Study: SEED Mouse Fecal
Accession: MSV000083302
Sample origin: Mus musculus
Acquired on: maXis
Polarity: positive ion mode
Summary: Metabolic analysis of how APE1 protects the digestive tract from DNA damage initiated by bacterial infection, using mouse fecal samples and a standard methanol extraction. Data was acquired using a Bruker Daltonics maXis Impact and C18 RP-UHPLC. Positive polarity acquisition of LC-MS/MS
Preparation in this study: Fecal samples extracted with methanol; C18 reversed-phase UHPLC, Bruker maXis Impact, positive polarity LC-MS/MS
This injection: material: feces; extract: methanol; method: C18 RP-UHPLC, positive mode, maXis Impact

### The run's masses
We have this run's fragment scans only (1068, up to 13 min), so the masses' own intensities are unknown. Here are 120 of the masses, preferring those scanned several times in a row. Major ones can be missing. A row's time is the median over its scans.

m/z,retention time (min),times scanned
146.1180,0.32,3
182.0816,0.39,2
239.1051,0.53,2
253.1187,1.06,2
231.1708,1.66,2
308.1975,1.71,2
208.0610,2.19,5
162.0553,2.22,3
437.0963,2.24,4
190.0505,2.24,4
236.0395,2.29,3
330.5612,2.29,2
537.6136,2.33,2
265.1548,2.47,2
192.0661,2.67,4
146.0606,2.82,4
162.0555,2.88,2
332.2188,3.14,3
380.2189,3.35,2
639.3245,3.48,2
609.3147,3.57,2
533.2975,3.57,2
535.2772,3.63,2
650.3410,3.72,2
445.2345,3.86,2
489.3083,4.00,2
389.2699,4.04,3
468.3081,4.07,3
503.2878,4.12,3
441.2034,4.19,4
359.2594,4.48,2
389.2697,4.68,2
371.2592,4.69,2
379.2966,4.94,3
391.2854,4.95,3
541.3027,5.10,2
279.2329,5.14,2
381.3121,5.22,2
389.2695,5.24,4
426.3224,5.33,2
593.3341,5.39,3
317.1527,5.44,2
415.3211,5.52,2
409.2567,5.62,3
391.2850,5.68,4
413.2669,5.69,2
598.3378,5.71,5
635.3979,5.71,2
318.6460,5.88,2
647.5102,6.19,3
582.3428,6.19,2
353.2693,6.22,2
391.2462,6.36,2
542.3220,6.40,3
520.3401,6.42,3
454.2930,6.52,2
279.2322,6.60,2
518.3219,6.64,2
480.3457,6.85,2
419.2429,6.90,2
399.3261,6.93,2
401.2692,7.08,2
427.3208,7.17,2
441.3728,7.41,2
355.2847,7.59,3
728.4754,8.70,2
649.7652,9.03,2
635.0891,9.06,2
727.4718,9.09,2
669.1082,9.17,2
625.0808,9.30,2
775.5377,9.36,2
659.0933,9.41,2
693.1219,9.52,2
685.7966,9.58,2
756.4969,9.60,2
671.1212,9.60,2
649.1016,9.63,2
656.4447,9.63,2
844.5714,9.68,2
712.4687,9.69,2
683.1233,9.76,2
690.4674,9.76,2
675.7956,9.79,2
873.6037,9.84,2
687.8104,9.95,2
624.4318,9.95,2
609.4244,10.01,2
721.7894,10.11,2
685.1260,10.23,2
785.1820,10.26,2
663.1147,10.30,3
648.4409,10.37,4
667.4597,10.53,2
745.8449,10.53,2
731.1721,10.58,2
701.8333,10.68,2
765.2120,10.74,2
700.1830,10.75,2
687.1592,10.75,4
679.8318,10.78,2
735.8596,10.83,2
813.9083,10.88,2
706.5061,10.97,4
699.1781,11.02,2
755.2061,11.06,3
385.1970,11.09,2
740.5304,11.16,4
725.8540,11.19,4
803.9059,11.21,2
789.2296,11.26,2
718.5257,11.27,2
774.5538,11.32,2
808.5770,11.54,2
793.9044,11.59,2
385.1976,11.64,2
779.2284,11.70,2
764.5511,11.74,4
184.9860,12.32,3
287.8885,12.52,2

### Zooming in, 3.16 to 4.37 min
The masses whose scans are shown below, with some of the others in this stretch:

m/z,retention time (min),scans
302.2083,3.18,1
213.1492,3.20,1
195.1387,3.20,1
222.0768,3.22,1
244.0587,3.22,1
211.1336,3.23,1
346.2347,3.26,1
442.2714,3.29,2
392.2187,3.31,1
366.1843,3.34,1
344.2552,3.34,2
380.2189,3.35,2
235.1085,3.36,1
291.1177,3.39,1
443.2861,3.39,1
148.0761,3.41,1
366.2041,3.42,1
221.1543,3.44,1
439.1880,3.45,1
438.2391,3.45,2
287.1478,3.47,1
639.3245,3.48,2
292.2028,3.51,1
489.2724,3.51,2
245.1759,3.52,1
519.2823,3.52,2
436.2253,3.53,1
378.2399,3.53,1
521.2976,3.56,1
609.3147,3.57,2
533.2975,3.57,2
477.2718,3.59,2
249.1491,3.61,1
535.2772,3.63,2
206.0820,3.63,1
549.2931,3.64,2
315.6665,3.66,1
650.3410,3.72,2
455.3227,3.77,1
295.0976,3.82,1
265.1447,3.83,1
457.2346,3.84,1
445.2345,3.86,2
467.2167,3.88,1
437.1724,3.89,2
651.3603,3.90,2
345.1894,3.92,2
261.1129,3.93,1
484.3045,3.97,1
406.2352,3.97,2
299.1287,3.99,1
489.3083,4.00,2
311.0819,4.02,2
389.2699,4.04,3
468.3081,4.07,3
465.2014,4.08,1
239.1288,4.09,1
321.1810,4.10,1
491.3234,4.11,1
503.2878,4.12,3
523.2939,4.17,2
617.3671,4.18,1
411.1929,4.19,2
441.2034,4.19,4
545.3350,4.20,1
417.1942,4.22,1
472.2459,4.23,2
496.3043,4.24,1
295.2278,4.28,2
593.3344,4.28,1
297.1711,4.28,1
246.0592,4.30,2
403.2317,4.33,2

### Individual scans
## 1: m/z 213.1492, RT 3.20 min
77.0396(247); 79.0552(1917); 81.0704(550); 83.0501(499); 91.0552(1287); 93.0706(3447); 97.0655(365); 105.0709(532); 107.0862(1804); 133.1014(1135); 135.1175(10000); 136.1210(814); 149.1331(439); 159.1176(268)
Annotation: Ion formula C12H21O3+; adduct and structure open. Estimated probability 1.00.
Assigned peaks: m/z 79.0552 C6H7+; m/z 81.0704 C6H9+; m/z 83.0501 C5H7O+; m/z 91.0552 C7H7+; m/z 93.0706 C7H9+; m/z 105.0709 C8H9+; m/z 107.0862 C8H11+; m/z 133.1014 C10H13+; m/z 135.1175 C10H15+ (loss of C2H6O3); m/z 149.1331 C11H17+ (loss of CH2O2 + H2O)
Chance of each structure for C12H20O3 [M+H]+: Dihydrojasmonic Acid, CCCCCC1C(=O)CCC1CC(=O)O, p=0.19; none of these, p=0.81

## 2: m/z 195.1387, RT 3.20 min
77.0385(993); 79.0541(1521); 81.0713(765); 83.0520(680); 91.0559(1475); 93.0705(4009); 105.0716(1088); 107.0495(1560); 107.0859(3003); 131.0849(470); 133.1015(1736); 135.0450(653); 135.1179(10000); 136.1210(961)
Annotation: Ion formula C12H19O2+; adduct and structure open. Estimated probability 1.00.
Assigned peaks: m/z 77.0385 C6H5+; m/z 79.0541 C6H7+; m/z 93.0705 C7H9+; m/z 107.0495 C7H7O+ (loss of C5H12O); m/z 107.0859 C8H11+ (loss of C4H8O2); m/z 133.1015 C10H13+ (loss of C2H6O2); m/z 135.1179 C10H15+ (loss of C2H4O2)

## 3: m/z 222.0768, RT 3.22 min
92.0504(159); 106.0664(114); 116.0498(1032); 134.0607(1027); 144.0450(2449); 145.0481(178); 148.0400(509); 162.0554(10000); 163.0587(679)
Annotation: Ion C11H12NO4+, likely [M+H]+ of C11H11NO4; structure open. Estimated probability 0.98. Class: Indoles and derivatives.
Assigned peaks: m/z 116.0498 C8H6N+; m/z 134.0607 C8H8NO+ (loss of C3H4O3); m/z 144.0450 C9H6NO+ (loss of C2H6O3); m/z 148.0400 C8H6NO2+ (loss of C3H6O2); m/z 162.0554 C9H8NO2+ (loss of C2H4O2)
Chance of each structure for C11H11NO4 [M+H]+: 3,5-dihydroxy-3-(2-oxopropyl)-1H-indol-2-one, CC(=O)CC1(O)C(=O)Nc2ccc(O)cc21, p=0.22; Methyl 5-hydroxyoxindole-3-acetate, COC(=O)CC1C(=O)Nc2ccc(O)cc21, p=0.16; (7-hydroxy-2-oxo-3,4-dihydro-1H-quinolin-3-yl) acetate, CC(=O)OC1Cc2ccc(O)cc2NC1=O, p=0.03; none of these, p=0.59

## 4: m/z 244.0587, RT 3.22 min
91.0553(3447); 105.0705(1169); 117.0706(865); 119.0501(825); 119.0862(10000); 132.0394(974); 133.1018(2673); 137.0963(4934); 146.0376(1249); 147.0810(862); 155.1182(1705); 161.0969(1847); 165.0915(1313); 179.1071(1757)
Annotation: Appears at about the same time as scan 3, and the two masses fit one molecule, C11H11NO4, as [M+H]+ there and [M+Na]+ here. The ion is then C11H11NNaO4+.
Assigned peaks: m/z 91.0553 C7H7+; m/z 105.0705 C8H9+; m/z 117.0706 C9H9+; m/z 119.0501 C8H7O+; m/z 119.0862 C9H11+; m/z 146.0376 C9H6O2+•; m/z 147.0810 C10H11O+ (loss of CNNaO3)

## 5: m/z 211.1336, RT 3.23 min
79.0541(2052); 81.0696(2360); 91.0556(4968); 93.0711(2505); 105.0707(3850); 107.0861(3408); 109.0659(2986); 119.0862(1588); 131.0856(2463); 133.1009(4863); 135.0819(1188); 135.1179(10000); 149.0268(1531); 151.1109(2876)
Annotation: Ion formula C12H19O3+; adduct and structure open. Estimated probability 1.00.
Assigned peaks: m/z 79.0541 C6H7+; m/z 81.0696 C6H9+; m/z 93.0711 C7H9+; m/z 105.0707 C8H9+; m/z 107.0861 C8H11+; m/z 109.0659 C7H9O+; m/z 119.0862 C9H11+ (loss of C3H8O3); m/z 131.0856 C10H11+; m/z 133.1009 C10H13+ (loss of C2H6O3); m/z 135.0819 C9H11O+ (loss of C3H8O2); m/z 135.1179 C10H15+ (loss of C2H4O3)
Chance of each structure for C12H18O3 [M+H]+: Jasmonic acid, CCC=CCC1C(=O)CCC1CC(=O)O, p=0.18; none of these, p=0.82

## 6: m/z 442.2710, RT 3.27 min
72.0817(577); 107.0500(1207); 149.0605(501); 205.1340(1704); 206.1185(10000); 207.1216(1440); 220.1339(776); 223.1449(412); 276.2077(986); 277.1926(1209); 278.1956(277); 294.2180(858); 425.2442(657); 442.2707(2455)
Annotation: Ion C25H36N3O4+, likely [M+H]+ of C25H35N3O4; structure open. Estimated probability 0.88. Class: Phenols.
Assigned peaks: m/z 72.0817 C4H10N+; m/z 107.0500 C7H7O+; m/z 149.0605 C9H9O2+; m/z 205.1340 C12H17N2O+; m/z 206.1185 C12H16NO2+; m/z 220.1339 C13H18NO2+; m/z 223.1449 C12H19N2O2+; m/z 276.2077 C16H26N3O+; m/z 277.1926 C16H25N2O2+; m/z 294.2180 C16H28N3O2+; m/z 425.2442 C25H33N2O4+ (loss of NH3); m/z 442.2707 C25H36N3O4+ (precursor)
Chance of each structure for C25H35N3O4 [M+H]+: NCCCCN(CCCNC(=O)CCc1ccc(O)cc1)C(=O)CCc1ccc(O)cc1 (in silico), p=0.11; O=C(CCc1ccc(O)cc1)NCCCCNCCCNC(=O)CCc1ccc(O)cc1 (in silico), p=0.05; none of these, p=0.84

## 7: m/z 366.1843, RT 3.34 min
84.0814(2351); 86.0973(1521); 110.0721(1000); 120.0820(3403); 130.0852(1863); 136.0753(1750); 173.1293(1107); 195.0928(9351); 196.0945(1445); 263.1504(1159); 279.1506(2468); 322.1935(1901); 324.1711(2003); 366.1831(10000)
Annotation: Low-mass fragments fit 173.1293 C8H17N2O2+, 120.0820 C8H10N+, 86.0973 C5H12N+, 84.0814 C5H10N+. Often a marker: 120.0820 (phenylalanine immonium), 86.0973 (leucine or isoleucine immonium), 84.0814 (lysine or pipecolate immonium); isomers are possible. No formula scored well. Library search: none.

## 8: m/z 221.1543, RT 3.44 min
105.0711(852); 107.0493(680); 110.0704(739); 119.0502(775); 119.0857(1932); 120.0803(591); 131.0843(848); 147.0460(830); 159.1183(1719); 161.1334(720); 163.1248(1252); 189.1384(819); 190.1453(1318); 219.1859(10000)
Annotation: Best ion formula, uncertain: C14H21O2+. Some main peaks are unassigned, so the spectrum may be mixed.

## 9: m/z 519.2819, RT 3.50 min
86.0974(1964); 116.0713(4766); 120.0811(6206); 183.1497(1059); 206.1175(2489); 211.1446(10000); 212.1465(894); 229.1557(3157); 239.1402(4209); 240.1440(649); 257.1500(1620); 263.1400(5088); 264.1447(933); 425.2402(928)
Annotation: Ion C26H39N4O7+, likely [M+H]+ of C26H38N4O7; structure open. Estimated probability 0.91. Class: Carboxylic acids and derivatives.
Assigned peaks: m/z 86.0974 C5H12N+; m/z 116.0713 C5H10NO2+; m/z 120.0811 C8H10N+; m/z 183.1497 C10H19N2O+; m/z 206.1175 C12H16NO2+; m/z 211.1446 C11H19N2O2+; m/z 229.1557 C11H21N2O3+; m/z 239.1402 C12H19N2O3+; m/z 257.1500 C12H21N2O4+; m/z 263.1400 C14H19N2O3+; m/z 425.2402 C20H33N4O6+ (loss of C6H6O)

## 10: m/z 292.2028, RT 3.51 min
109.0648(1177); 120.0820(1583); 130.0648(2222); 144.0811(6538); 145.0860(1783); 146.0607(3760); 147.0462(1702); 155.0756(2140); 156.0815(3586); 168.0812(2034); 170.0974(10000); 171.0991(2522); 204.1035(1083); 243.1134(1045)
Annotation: Best ion formula, uncertain: C16H26N3O2+.

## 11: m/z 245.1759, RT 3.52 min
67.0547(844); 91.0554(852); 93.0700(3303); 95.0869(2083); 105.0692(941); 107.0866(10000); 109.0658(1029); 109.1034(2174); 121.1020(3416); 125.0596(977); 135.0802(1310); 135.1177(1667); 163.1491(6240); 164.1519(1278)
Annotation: Ion C13H25O4+, likely [M+H]+ of C13H24O4; structure open. Estimated probability 0.93.
Assigned peaks: m/z 67.0547 C5H7+; m/z 91.0554 C7H7+; m/z 93.0700 C7H9+; m/z 95.0869 C7H11+; m/z 107.0866 C8H11+; m/z 109.0658 C7H9O+; m/z 121.1020 C9H13+; m/z 125.0596 C7H9O2+; m/z 135.1177 C10H15+; m/z 163.1491 C12H19+

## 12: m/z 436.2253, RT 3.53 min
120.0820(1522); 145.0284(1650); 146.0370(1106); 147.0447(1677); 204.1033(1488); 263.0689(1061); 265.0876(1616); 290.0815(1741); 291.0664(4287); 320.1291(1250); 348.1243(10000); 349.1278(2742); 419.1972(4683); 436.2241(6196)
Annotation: Ion C25H30N3O4+, likely [M+H]+ of C25H29N3O4; structure open. Estimated probability 0.96.
Assigned peaks: m/z 120.0820 C8H10N+; m/z 145.0284 C9H5O2+; m/z 146.0370 C9H6O2+•; m/z 147.0447 C9H7O2+; m/z 204.1033 C12H14NO2+; m/z 263.0689 C15H9N3O2+•; m/z 265.0876 C17H13O3+; m/z 290.0815 C18H12NO3+; m/z 291.0664 C18H11O4+; m/z 320.1291 C20H18NO3+; m/z 348.1243 C21H18NO4+ (loss of C4H12N2); m/z 419.1972 C25H27N2O4+ (loss of NH3); m/z 436.2241 C25H30N3O4+ (precursor)
Chance of each structure for C25H29N3O4 [M+H]+: Cadabicine, O=C1C=Cc2ccc(O)c(c2)Oc2ccc(cc2)C=CC(=O)NCCCNCCCCN1, p=0.28; O=C1C=Cc2ccc(cc2)Oc2cc(ccc2O)C=CC(=O)NCCCNCCCCN1 (in silico), p=0.08; none of these, p=0.64

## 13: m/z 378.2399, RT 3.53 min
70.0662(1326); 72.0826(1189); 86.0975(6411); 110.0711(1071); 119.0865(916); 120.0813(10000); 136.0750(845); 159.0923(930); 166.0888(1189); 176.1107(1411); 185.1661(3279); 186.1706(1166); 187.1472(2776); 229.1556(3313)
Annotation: Ion C20H32N3O4+, likely [M+H]+ of C20H31N3O4; structure open. Estimated probability 0.90.
Assigned peaks: m/z 70.0662 C4H8N+; m/z 86.0975 C5H12N+; m/z 110.0711 C5H8N3+; m/z 119.0865 C9H11+; m/z 120.0813 C8H10N+; m/z 159.0923 C10H11N2+; m/z 185.1661 C10H21N2O+; m/z 229.1556 C11H21N2O3+

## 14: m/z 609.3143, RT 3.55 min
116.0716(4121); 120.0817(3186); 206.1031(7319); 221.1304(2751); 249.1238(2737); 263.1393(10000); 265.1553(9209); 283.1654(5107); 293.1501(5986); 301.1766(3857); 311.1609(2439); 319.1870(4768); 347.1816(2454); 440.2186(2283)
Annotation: Ion C29H45N4O10+, likely [M+H]+ of C29H44N4O10; structure open. Estimated probability 0.91. Class: Carboxylic acids and derivatives.
Assigned peaks: m/z 116.0716 C5H10NO2+; m/z 120.0817 C8H10N+; m/z 206.1031 C8H16NO5+; m/z 221.1304 C12H17N2O2+; m/z 249.1238 C13H17N2O3+; m/z 263.1393 C14H19N2O3+; m/z 265.1553 C14H21N2O3+; m/z 283.1654 C14H23N2O4+; m/z 293.1501 C15H21N2O4+; m/z 301.1766 C14H25N2O5+; m/z 311.1609 C15H23N2O5+; m/z 319.1870 C14H27N2O6+; m/z 347.1816 C15H27N2O7+; m/z 440.2186 C21H32N2O8+•

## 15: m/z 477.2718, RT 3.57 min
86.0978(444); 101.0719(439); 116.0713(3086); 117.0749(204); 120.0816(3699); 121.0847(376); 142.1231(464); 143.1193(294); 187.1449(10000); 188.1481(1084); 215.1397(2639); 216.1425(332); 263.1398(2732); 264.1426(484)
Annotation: Ion C24H37N4O6+, likely [M+H]+ of C24H36N4O6; structure open. Estimated probability 0.99. Class: Polypeptides.
Assigned peaks: m/z 101.0719 C4H9N2O+; m/z 116.0713 C5H10NO2+; m/z 120.0816 C8H10N+; m/z 142.1231 C8H16NO+; m/z 187.1449 C9H19N2O2+; m/z 215.1397 C10H19N2O3+; m/z 263.1398 C14H19N2O3+
Chance of each structure for C24H36N4O6 [M+H]+: CCC(C)C(NC(=O)C(N)C(C)O)C(=O)NC(Cc1ccccc1)C(=O)N1CCCC1C(=O)O (in silico), p=0.13; CC(C)CC(NC(=O)C(N)C(C)O)C(=O)NC(Cc1ccccc1)C(=O)N1CCCC1C(=O)O (in silico), p=0.08; none of these, p=0.79

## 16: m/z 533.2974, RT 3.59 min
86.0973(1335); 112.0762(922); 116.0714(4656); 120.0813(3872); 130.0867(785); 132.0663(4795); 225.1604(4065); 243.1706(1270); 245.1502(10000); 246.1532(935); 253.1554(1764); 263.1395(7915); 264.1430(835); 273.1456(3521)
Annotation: Ion C27H41N4O7+, likely [M+H]+ of C27H40N4O7; structure open. Estimated probability 0.73.
Assigned peaks: m/z 86.0973 C5H12N+; m/z 112.0762 C6H10NO+; m/z 116.0714 C5H10NO2+; m/z 120.0813 C8H10N+; m/z 130.0867 C6H12NO2+; m/z 132.0663 C5H10NO3+; m/z 225.1604 C12H21N2O2+; m/z 243.1706 C12H23N2O3+; m/z 245.1502 C11H21N2O4+; m/z 253.1554 C13H21N2O3+; m/z 263.1395 C14H19N2O3+; m/z 273.1456 C12H21N2O5+

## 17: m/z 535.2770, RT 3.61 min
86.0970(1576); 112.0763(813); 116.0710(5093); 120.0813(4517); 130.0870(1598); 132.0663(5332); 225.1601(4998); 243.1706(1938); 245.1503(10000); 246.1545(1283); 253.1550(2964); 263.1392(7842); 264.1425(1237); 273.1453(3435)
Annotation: Ion C26H39N4O8+, likely [M+H]+ of C26H38N4O8; structure open. Estimated probability 0.93. Class: Polypeptides.
Assigned peaks: m/z 86.0970 C5H12N+; m/z 112.0763 C6H10NO+; m/z 116.0710 C5H10NO2+; m/z 120.0813 C8H10N+; m/z 130.0870 C6H12NO2+; m/z 132.0663 C5H10NO3+; m/z 225.1601 C12H21N2O2+; m/z 243.1706 C12H23N2O3+; m/z 245.1503 C11H21N2O4+; m/z 253.1550 C13H21N2O3+; m/z 263.1392 C14H19N2O3+; m/z 273.1453 C12H21N2O5+

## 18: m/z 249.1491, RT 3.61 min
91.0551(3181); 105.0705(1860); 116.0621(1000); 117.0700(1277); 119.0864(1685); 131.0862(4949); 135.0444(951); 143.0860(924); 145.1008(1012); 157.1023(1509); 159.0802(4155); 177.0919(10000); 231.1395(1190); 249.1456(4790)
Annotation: Ion C15H21O3+, likely [M+H]+ of C15H20O3; structure open. Estimated probability 0.83.
Assigned peaks: m/z 91.0551 C7H7+; m/z 105.0705 C8H9+; m/z 116.0621 C9H8+•; m/z 117.0700 C9H9+; m/z 119.0864 C9H11+; m/z 131.0862 C10H11+; m/z 135.0444 C8H7O2+; m/z 143.0860 C11H11+; m/z 145.1008 C11H13+; m/z 157.1023 C12H13+ (loss of C3H8O3); m/z 159.0802 C11H11O+ (loss of C4H10O2); m/z 177.0919 C11H13O2+ (loss of C4H8O); m/z 231.1395 C15H19O2+ (loss of H2O)

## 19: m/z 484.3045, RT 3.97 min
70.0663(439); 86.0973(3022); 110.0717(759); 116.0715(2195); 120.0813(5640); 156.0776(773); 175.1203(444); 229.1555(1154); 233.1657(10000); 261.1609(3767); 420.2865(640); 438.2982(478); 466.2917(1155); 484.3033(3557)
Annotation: Low-mass fragments fit 120.0813 C8H10N+, 116.0715 C5H10NO2+, 110.0717 C5H8N3+, 86.0973 C5H12N+. Often a marker: 120.0813 (phenylalanine immonium), 86.0973 (leucine or isoleucine immonium); isomers are possible. Tentative formulas, best first: C24H42N3O7+ 0.12. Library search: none.

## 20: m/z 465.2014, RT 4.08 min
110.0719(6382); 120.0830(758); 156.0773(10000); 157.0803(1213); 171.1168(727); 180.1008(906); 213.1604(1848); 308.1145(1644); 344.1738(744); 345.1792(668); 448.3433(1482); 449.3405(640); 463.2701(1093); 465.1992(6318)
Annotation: Best ion formula, uncertain: C24H30N2NaO6+. This ion alone may not settle the call. Estimated probability 0.66.
Assigned peaks: m/z 171.1168 C13H15+; m/z 180.1008 C8H15NNaO2+; m/z 213.1604 C11H21N2O2+; m/z 308.1145 C15H18NO6+; m/z 345.1792 C17H26N2NaO4+; m/z 465.1992 C24H30N2NaO6+ (precursor)

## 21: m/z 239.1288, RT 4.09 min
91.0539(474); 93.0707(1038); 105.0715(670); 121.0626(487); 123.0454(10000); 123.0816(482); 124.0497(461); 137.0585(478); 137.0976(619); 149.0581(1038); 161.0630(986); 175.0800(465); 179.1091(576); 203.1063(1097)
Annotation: Losses from the precursor: C6H10O4 to 93.0707. Low-mass fragments fit 93.0707 C7H9+. No formula scored well. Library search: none.

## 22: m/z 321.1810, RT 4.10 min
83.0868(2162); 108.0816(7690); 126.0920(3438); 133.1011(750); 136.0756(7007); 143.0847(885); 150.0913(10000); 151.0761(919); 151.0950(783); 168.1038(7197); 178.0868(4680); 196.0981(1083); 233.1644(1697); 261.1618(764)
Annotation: Ion C17H25N2O4+, likely [M+H]+ of C17H24N2O4; structure open. Estimated probability 0.88.
Assigned peaks: m/z 83.0868 C6H11+; m/z 108.0816 C7H10N+; m/z 126.0920 C7H12NO+; m/z 133.1011 C10H13+; m/z 136.0756 C8H10NO+; m/z 150.0913 C9H12NO+; m/z 151.0761 C9H11O2+; m/z 178.0868 C10H12NO2+; m/z 196.0981 C10H14NO3+; m/z 261.1618 C15H21N2O2+ (loss of C2H4O2)

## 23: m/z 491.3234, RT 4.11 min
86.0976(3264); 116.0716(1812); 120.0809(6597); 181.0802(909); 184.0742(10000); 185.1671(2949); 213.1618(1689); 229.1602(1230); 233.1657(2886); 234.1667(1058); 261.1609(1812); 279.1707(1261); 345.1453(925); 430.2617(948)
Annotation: Low-mass fragments fit 120.0809 C8H10N+, 116.0716 C5H10NO2+, 86.0976 C5H12N+. Often a marker: 120.0809 (phenylalanine immonium); isomers are possible. No formula scored well. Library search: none.

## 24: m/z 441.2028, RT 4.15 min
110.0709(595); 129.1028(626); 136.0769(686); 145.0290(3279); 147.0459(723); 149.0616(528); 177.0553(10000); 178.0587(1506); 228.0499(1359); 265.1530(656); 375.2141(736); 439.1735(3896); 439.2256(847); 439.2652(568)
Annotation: Likely Diferuloyl putrescine, COc1cc(C=CC(=O)NCCCCNC(=O)C=Cc2ccc(O)c(OC)c2)ccc1O or a close isomer (C24H28N2O6, [M+H]+). Estimated probability 0.76. Class: Cinnamic acids and derivatives.
Assigned peaks: m/z 129.1028 C6H13N2O+; m/z 136.0769 C8H10NO+; m/z 145.0290 C9H5O2+; m/z 177.0553 C10H9O3+; m/z 228.0499 C9H10NO6+
Chance of each structure for C24H28N2O6 [M+H]+: Diferuloyl putrescine, COc1cc(C=CC(=O)NCCCCNC(=O)C=Cc2ccc(O)c(OC)c2)ccc1O, p=0.47; none of these, p=0.53

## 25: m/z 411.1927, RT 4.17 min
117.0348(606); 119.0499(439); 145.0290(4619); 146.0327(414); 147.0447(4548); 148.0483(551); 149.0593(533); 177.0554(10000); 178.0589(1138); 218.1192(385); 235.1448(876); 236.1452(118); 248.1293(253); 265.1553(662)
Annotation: [M+H]+ of C23H26N2O5, probably COc1cc(C=CC(=O)NCCCCNC(=O)C=Cc2ccc(O)cc2)ccc1O. Estimated probability 0.72. Class: Cinnamic acids and derivatives.
Assigned peaks: m/z 117.0348 C8H5O+; m/z 119.0499 C8H7O+ from *C=Cc1ccc(O)cc1; m/z 145.0290 C9H5O2+; m/z 147.0447 C9H7O2+ coumaroyl acylium; m/z 149.0593 C9H9O2+; m/z 177.0554 C10H9O3+ feruloyl acylium; m/z 235.1448 C13H19N2O2+ from *NCCCCNC(=O)C=Cc1ccc(O)cc1; m/z 265.1553 C14H21N2O3+
Chance of each structure for C23H26N2O5 [M+H]+: COc1cc(C=CC(=O)NCCCCNC(=O)C=Cc2ccc(O)cc2)ccc1O, p=0.72; Coumaroyl feruloylputrescine, COc1cc(C=CC(=O)N(CCCCN)C(=O)C=Cc2ccc(O)cc2)ccc1O, p=0.04; none of these, p=0.24

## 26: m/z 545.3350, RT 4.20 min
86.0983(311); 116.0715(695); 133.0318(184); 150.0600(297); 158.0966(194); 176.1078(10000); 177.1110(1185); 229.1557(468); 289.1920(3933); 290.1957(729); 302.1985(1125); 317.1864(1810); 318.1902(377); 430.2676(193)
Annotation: Ion C29H45N4O6+, likely [M+H]+ of C29H44N4O6; structure open. Estimated probability 0.78.
Assigned peaks: m/z 116.0715 C5H10NO2+; m/z 176.1078 C11H14NO+; m/z 229.1557 C11H21N2O3+; m/z 289.1920 C17H25N2O2+; m/z 302.1985 C15H28NO5+; m/z 317.1864 C18H25N2O3+

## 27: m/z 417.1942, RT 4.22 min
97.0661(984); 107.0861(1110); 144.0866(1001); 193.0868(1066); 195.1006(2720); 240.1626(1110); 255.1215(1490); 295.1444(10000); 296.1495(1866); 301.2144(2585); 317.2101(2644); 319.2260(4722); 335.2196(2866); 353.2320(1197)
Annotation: Low-mass fragments fit 107.0861 C8H11+. No formula scored well. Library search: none.

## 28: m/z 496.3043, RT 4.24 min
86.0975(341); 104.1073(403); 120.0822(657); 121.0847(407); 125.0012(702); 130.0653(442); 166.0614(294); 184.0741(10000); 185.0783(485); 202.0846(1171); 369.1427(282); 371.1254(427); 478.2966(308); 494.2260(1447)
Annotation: Tentatively the lipid PC 15:0 (C23H46NO8P, [M+H]+). Estimated probability 0.91.
Assigned peaks: m/z 104.1073 C5H14NO+; m/z 120.0822 C8H10N+; m/z 125.0012 C2H6O4P+; m/z 130.0653 C9H8N+; m/z 184.0741 C5H15NO4P+; m/z 202.0846 C5H17NO5P+

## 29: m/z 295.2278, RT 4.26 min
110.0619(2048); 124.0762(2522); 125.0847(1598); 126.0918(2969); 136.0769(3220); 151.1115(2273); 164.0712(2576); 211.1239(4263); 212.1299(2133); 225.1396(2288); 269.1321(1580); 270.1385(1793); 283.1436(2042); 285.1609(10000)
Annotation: No formula scored well. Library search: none.

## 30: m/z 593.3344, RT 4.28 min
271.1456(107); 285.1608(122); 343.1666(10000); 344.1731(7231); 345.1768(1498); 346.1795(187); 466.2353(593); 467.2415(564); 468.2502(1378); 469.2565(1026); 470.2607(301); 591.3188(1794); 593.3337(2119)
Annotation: Ion C33H45N4O6+, likely [M+H]+ of C33H44N4O6; structure open. Estimated probability 0.88. Class: Tetrapyrroles and derivatives.
Assigned peaks: m/z 343.1666 C19H23N2O4+; m/z 344.1731 C19H24N2O4+•; m/z 466.2353 C26H32N3O5+; m/z 468.2502 C26H34N3O5+; m/z 469.2565 C26H35N3O5+•; m/z 593.3337 C33H45N4O6+ (precursor)
Chance of each structure for C33H44N4O6 [M+H]+: CCC1=C(C)C(=O)NC1CC1=NC(=Cc2[nH]c(CC3NC(=O)C(CC)C3C)c(C)c2CCC(=O)O)C(CCC(=O)O)=C1C (in silico), p=0.12; CCC=C(C)C(Cc1[nH]c(C=C2N=C(CC3NC(=O)C(C)=C3CC)C(C)=C2CCC(=O)O)c(CCC(=O)O)c1C)NC=O, p=0.04; none of these, p=0.84

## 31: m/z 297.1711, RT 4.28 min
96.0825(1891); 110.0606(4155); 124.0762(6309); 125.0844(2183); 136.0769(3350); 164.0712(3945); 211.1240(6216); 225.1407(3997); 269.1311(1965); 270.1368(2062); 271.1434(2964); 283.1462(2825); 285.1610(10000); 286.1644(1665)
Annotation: Low-mass fragments fit 136.0769 C8H10NO+, 124.0762 C7H10NO+, 110.0606 C6H8NO+. Often a marker: 136.0769 (tyrosine immonium); isomers are possible. No formula scored well. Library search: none.

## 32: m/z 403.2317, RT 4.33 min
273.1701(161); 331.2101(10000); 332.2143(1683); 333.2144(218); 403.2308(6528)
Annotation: Ion C18H36NaO8+, likely [M+Na]+ of C18H36O8; structure open. Estimated probability 0.85.
Assigned peaks: m/z 331.2101 C15H32NaO6+ (loss of C3H4O2); m/z 403.2308 C18H36NaO8+ (precursor)

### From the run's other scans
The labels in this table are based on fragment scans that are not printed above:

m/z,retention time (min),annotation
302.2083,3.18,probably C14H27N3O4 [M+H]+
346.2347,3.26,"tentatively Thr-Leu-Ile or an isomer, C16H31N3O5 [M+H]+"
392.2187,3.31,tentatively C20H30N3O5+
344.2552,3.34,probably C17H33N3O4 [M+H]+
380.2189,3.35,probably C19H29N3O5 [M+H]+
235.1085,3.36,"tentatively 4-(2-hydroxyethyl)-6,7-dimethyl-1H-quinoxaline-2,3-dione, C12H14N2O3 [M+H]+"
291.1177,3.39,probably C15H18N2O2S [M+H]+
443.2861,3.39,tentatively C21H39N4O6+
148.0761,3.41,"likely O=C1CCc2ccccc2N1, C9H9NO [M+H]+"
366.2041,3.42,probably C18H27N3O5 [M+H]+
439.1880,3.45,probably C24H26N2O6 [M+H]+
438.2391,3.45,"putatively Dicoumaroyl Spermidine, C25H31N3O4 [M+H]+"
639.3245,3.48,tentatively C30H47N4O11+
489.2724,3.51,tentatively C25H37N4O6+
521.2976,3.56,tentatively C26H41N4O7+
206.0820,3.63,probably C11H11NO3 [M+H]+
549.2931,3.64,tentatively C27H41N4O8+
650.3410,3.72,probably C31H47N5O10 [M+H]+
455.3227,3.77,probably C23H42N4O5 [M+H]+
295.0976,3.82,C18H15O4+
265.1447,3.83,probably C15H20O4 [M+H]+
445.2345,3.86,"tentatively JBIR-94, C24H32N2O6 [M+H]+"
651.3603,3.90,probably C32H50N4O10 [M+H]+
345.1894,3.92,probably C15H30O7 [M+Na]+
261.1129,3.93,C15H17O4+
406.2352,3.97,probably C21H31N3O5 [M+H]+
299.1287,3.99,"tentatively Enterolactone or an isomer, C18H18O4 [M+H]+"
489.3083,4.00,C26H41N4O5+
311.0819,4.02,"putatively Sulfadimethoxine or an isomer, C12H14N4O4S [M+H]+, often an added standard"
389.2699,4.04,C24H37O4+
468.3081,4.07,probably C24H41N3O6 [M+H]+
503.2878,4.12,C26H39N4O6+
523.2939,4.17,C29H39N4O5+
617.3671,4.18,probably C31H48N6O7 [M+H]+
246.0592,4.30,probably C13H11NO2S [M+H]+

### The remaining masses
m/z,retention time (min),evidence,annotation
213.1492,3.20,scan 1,C12H21O3+
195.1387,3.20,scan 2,C12H19O2+
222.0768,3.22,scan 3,probably C11H11NO4 [M+H]+
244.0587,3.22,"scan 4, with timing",probably [M+Na]+ of the molecule that gives 222.0768 (C11H11NO4)
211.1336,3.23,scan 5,C12H19O3+
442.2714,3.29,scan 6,probably C25H35N3O4 [M+H]+
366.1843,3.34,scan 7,not assigned
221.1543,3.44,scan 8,tentatively C14H21O2+ (the spectrum may be mixed)
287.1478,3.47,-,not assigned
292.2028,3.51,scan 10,tentatively C16H26N3O2+
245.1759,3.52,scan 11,probably C13H24O4 [M+H]+
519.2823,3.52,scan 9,probably C26H38N4O7 [M+H]+
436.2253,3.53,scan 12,probably C25H29N3O4 [M+H]+
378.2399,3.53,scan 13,probably C20H31N3O4 [M+H]+
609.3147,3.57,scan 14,probably C29H44N4O10 [M+H]+
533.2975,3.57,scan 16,probably C27H40N4O7 [M+H]+
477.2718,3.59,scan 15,probably C24H36N4O6 [M+H]+
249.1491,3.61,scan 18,probably C15H20O3 [M+H]+
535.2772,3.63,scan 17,probably C26H38N4O8 [M+H]+
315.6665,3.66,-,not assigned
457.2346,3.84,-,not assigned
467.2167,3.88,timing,probably [M+Na]+ of the molecule that gives 445.2345 (tentatively JBIR-94)
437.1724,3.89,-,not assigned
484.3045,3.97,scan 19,not assigned
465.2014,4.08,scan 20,tentatively C24H30N2NaO6+
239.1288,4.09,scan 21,not assigned
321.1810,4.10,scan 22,probably C17H24N2O4 [M+H]+
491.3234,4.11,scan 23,not assigned
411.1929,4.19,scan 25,"likely COc1cc(C=CC(=O)NCCCCNC(=O)C=Cc2ccc(O)cc2)ccc1O, C23H26N2O5 [M+H]+"
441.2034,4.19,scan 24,"likely Diferuloyl putrescine or an isomer, C24H28N2O6 [M+H]+"
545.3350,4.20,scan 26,probably C29H44N4O6 [M+H]+
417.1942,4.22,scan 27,not assigned
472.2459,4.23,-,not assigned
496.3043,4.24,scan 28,"tentatively PC 15:0, C23H46NO8P [M+H]+"
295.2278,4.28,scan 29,not assigned
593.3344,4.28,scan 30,probably C33H44N4O6 [M+H]+
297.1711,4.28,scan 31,not assigned
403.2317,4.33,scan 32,probably C18H36O8 [M+Na]+

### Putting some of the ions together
- At 3.22 min, 2 masses probably come from one molecule, C11H11NO4: 222.0768 [M+H]+ and 244.0587 [M+Na]+.
- At 3.86 min, 2 masses probably come from one molecule, tentatively JBIR-94 (C24H32N2O6): 445.2345 [M+H]+ and 467.2167 [M+Na]+.